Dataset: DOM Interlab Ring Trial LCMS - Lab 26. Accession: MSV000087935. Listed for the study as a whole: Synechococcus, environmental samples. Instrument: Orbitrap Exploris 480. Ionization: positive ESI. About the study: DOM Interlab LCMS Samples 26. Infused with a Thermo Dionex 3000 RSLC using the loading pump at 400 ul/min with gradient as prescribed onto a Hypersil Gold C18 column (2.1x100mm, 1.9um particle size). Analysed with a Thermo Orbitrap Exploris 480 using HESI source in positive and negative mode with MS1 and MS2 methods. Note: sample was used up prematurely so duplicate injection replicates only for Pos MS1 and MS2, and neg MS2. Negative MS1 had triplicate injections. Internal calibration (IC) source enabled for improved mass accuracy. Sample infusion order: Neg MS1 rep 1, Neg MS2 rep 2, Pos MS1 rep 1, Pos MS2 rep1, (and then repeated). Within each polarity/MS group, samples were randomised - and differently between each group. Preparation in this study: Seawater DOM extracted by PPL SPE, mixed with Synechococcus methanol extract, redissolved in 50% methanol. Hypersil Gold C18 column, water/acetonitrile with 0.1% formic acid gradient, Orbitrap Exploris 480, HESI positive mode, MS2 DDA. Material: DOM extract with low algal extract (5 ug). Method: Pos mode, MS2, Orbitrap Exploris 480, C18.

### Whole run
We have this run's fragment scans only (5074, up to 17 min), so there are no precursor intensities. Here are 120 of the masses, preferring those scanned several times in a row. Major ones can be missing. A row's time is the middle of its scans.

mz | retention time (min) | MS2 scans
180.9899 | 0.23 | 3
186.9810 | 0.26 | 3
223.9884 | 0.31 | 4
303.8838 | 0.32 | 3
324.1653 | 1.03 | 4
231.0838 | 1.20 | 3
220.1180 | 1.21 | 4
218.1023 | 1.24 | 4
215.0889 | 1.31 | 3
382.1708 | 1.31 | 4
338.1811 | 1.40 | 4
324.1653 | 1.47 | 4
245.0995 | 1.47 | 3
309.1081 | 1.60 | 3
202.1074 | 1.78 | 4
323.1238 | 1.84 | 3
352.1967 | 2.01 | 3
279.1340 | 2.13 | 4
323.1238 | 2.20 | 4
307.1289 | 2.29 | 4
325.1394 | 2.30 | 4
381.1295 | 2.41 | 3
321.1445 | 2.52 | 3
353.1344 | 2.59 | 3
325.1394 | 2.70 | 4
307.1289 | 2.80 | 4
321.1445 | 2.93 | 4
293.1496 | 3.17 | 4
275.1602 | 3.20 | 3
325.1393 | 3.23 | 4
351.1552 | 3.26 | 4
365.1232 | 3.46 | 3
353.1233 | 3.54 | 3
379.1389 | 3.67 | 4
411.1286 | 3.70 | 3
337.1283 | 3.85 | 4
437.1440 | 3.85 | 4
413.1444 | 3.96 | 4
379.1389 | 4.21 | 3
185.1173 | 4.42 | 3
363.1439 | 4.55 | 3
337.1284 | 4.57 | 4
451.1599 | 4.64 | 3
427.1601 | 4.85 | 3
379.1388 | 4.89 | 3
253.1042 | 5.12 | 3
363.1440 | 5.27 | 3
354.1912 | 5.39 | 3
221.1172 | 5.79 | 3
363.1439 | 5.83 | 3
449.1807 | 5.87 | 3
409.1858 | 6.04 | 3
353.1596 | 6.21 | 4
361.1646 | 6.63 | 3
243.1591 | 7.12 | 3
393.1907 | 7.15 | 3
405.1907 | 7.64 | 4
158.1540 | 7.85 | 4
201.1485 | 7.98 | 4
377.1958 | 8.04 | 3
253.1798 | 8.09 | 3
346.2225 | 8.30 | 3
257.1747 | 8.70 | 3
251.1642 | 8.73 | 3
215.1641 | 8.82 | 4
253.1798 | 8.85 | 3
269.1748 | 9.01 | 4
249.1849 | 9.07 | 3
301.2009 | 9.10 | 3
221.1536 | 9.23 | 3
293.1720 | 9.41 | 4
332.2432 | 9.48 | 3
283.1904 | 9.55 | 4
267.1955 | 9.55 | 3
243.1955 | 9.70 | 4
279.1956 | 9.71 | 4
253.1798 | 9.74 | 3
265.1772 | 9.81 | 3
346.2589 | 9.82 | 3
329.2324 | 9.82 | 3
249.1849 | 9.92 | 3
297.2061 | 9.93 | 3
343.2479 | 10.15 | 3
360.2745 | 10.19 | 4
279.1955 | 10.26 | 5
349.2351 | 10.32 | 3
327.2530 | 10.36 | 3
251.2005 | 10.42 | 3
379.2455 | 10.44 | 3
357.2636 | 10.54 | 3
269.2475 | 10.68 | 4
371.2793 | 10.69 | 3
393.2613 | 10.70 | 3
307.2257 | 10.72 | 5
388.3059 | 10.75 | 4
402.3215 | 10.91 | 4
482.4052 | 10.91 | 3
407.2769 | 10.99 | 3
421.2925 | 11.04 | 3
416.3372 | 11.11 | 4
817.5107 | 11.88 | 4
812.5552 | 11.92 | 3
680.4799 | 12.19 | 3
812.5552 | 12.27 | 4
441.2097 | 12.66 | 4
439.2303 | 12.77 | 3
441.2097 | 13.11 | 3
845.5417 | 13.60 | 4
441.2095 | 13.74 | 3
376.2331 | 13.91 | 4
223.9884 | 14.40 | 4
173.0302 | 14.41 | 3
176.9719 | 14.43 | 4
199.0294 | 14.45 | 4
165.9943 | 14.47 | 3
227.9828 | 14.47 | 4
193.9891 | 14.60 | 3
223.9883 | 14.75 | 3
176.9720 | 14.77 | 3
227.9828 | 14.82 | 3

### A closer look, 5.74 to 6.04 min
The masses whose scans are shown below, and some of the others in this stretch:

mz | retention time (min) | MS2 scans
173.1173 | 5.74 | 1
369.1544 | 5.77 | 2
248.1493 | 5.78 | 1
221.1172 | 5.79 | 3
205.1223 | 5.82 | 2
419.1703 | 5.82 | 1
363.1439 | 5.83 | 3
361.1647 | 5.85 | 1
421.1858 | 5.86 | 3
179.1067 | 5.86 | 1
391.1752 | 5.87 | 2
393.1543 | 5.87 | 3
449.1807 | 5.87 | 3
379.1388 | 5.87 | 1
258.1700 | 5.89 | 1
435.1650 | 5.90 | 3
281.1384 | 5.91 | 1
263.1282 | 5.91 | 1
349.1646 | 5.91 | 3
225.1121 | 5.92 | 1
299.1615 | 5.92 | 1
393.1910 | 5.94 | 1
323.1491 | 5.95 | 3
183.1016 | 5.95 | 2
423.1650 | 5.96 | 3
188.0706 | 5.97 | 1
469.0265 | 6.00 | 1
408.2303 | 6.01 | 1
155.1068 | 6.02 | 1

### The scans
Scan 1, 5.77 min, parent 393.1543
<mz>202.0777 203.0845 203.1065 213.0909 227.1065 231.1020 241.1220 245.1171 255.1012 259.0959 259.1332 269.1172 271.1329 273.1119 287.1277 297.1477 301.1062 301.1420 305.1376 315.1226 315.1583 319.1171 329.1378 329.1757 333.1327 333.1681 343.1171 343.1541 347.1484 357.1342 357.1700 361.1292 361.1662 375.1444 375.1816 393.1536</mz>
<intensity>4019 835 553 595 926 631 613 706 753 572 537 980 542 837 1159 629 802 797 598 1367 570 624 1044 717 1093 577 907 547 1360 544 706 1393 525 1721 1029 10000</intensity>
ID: Composition C20H25O8+; not identified further.

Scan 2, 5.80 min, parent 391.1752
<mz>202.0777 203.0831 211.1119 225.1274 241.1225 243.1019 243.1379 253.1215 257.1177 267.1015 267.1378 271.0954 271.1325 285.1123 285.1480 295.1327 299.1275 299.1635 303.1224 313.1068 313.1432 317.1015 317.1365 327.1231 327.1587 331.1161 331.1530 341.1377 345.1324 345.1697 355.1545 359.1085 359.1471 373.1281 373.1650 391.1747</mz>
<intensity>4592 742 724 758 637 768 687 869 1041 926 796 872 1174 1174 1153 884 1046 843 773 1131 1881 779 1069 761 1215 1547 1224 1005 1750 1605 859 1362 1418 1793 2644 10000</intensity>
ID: C21H27O7+; most likely C21H26O7 as [M+H]+. No structure assigned.
Ranked candidates for C21H26O7 [M+H]+: Salvinorin B, COC(=O)C1CC(O)C(=O)C2C1(C)CCC1C(=O)OC(c3ccoc3)CC12C: 0.13; COC1=CC(O)C2CC3OC(=O)CC4C(C)=C(OC)C(=O)C(C2(C)C1=O)C34C: 0.03; none of these: 0.84

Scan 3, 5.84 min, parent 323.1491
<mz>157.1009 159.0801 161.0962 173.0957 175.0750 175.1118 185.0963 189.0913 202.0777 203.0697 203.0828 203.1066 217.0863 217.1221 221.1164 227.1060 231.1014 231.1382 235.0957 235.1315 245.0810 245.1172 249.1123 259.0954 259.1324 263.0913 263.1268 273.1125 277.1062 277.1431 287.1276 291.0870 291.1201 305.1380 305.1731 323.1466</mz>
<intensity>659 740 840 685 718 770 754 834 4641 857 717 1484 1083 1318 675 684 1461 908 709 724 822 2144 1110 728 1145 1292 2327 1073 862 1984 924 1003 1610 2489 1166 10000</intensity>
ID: Losses from the precursor: H2O to 305.1380, CH2O2 to 277.1431, C2H4O2 to 263.1268, CH2O2 + H2O to 259.1324. Fragments with one fitting formula: 173.0957 C12H13O+, 159.0801 C11H11O+, 157.1009 C12H13+. No formula scored well. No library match.

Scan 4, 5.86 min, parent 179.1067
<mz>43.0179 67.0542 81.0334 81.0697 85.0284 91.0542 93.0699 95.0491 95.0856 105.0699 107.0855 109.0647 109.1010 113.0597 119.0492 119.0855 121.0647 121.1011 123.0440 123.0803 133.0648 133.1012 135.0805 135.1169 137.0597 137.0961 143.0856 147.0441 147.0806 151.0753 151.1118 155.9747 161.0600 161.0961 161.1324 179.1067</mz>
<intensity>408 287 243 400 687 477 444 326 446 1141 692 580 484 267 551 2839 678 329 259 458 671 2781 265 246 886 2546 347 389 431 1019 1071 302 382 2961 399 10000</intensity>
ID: Composition C11H15O2+; not identified further.

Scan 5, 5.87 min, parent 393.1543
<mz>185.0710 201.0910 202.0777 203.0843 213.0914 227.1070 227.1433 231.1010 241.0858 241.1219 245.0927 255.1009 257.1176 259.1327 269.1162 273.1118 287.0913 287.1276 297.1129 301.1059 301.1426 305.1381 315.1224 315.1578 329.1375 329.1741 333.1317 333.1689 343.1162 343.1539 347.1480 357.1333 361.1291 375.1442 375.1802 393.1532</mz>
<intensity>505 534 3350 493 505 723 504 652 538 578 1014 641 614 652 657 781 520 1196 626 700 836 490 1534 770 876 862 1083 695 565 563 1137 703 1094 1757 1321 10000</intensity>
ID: Composition C20H25O8+; not identified further.

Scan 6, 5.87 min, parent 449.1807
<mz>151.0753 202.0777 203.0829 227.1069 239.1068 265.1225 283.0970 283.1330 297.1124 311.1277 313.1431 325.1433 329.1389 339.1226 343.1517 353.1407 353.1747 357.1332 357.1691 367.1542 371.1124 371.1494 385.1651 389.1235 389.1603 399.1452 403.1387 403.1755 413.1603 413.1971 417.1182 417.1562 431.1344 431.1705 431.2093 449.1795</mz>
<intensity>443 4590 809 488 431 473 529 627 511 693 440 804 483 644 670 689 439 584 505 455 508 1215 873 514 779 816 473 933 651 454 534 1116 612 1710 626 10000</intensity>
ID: Composition C23H29O9+; not identified further.

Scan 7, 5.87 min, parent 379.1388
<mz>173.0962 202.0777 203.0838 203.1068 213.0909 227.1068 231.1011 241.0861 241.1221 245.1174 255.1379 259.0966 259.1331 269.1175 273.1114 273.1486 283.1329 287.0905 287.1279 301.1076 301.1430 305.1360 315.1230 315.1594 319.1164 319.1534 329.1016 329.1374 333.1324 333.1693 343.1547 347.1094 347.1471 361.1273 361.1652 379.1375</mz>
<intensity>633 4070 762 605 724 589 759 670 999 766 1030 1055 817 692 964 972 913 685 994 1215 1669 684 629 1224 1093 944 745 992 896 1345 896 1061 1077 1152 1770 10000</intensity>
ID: Composition C19H23O8+; not identified further.

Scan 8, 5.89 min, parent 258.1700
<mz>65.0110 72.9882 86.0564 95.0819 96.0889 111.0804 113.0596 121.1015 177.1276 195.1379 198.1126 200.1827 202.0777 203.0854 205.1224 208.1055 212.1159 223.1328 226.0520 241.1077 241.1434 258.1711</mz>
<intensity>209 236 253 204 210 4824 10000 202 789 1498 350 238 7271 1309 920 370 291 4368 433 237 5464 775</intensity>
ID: C13H24NO4+; most likely C13H20O4 as [M+NH4]+. No structure assigned.

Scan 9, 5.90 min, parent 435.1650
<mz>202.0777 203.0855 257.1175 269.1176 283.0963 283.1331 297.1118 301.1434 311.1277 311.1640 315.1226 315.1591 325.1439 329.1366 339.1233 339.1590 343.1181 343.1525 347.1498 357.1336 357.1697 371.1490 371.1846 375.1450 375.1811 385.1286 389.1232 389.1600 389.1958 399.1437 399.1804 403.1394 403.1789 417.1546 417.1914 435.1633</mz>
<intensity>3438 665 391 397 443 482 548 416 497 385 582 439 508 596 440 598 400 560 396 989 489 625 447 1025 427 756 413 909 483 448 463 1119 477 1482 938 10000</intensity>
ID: Best ion formula, uncertain: C22H27O9+.

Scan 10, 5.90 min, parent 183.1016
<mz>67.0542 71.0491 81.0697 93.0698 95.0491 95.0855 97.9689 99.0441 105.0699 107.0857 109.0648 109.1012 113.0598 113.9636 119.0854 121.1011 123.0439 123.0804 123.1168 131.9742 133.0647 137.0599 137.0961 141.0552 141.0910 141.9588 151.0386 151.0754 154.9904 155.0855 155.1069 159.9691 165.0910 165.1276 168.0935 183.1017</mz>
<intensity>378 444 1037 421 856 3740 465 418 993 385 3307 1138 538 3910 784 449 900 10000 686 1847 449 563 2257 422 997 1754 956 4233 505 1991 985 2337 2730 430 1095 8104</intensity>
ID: Composition C10H15O3+; not identified further.

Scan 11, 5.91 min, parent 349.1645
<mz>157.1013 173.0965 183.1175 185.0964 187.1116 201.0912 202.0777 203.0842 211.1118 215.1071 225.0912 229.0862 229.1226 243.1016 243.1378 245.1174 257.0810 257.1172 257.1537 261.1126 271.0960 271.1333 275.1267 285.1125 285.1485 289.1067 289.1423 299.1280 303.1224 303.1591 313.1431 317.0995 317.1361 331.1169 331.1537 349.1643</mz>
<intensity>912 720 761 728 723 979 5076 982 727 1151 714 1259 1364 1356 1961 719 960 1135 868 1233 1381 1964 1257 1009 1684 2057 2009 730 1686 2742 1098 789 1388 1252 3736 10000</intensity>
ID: Composition C19H25O6+; not identified further.

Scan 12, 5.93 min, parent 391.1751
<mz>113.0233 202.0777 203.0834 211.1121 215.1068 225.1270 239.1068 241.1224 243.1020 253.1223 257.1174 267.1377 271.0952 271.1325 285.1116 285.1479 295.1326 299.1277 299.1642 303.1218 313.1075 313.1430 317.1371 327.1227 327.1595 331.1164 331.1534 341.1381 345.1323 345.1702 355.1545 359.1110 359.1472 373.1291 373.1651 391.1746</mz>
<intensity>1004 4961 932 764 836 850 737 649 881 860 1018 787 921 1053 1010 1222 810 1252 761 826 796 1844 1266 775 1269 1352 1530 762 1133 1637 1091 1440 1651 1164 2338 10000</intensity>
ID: Composition C21H27O7+; not identified further.

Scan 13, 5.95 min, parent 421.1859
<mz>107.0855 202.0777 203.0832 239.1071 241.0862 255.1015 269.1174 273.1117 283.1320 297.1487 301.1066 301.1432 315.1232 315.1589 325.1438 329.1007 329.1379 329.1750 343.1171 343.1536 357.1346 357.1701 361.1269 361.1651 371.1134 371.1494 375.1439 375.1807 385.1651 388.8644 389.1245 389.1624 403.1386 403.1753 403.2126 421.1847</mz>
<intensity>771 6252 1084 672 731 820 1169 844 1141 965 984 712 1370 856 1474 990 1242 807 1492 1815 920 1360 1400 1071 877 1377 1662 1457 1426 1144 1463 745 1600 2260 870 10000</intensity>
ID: C22H29O8+; most likely C22H28O8 as [M+H]+. No structure assigned.

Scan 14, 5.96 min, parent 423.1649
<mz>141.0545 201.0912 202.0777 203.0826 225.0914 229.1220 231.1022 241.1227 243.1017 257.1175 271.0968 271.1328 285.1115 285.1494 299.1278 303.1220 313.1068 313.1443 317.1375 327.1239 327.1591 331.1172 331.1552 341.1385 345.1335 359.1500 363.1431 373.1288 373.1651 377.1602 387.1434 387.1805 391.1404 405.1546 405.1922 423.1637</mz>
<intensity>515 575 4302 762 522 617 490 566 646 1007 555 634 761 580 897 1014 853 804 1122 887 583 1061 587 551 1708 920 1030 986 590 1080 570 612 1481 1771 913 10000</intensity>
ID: C21H27O9+; most likely C21H26O9 as [M+H]+. No structure assigned.

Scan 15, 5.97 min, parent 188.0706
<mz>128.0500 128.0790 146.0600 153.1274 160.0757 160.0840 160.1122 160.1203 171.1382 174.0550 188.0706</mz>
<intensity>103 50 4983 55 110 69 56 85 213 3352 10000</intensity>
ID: Composition C11H10NO2+; not identified further.

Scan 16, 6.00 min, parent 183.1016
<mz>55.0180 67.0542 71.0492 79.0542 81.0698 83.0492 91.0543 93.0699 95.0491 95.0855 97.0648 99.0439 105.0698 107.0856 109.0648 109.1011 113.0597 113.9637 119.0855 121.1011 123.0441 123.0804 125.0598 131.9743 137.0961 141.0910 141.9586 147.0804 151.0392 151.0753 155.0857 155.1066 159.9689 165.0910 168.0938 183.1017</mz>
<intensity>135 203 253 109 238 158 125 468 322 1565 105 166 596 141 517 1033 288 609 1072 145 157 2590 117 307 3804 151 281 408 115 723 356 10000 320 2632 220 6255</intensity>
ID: Level 3: related to the [M+H]+ ion of Safranal, CC1=C(C=O)C(C)(C)CC=C1, with +O2 (+31.9898 Da). 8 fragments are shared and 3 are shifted. Formula C10H14O3, [M+H]+. The formula is firmer than the structure.

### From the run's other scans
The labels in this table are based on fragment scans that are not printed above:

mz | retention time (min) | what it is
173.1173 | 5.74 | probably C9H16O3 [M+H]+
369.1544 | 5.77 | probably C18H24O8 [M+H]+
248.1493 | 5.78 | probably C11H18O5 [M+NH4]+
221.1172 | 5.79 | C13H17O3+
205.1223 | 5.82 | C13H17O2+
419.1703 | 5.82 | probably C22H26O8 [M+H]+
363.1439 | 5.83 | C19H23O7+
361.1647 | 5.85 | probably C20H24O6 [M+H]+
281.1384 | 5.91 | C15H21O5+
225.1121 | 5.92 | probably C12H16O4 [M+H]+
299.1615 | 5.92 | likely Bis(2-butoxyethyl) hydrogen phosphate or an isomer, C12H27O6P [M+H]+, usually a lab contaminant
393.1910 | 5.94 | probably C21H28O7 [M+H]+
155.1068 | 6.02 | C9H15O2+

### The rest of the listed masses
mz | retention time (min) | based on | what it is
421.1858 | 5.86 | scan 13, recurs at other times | probably C22H28O8 [M+H]+ (perhaps background, or a peak's tail)
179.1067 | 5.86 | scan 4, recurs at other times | C11H15O2+ (perhaps background, or a peak's tail)
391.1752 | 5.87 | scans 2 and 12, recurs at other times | probably C21H26O7 [M+H]+ (perhaps background, or a peak's tail)
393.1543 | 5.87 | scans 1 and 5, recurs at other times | C20H25O8+ (perhaps background, or a peak's tail)
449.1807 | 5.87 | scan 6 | C23H29O9+
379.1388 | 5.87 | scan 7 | C19H23O8+
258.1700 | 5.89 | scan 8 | probably C13H20O4 [M+NH4]+
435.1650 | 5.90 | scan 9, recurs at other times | tentatively C22H27O9+ (perhaps background, or a peak's tail)
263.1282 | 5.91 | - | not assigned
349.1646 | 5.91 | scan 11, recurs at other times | C19H25O6+ (perhaps background, or a peak's tail)
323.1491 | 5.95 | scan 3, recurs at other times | not assigned (perhaps background, or a peak's tail)
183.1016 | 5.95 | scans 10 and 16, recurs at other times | probably C10H14O3 [M+H]+ (perhaps background, or a peak's tail)
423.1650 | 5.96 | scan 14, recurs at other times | probably C21H26O9 [M+H]+ (perhaps background, or a peak's tail)
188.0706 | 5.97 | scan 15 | C11H10NO2+
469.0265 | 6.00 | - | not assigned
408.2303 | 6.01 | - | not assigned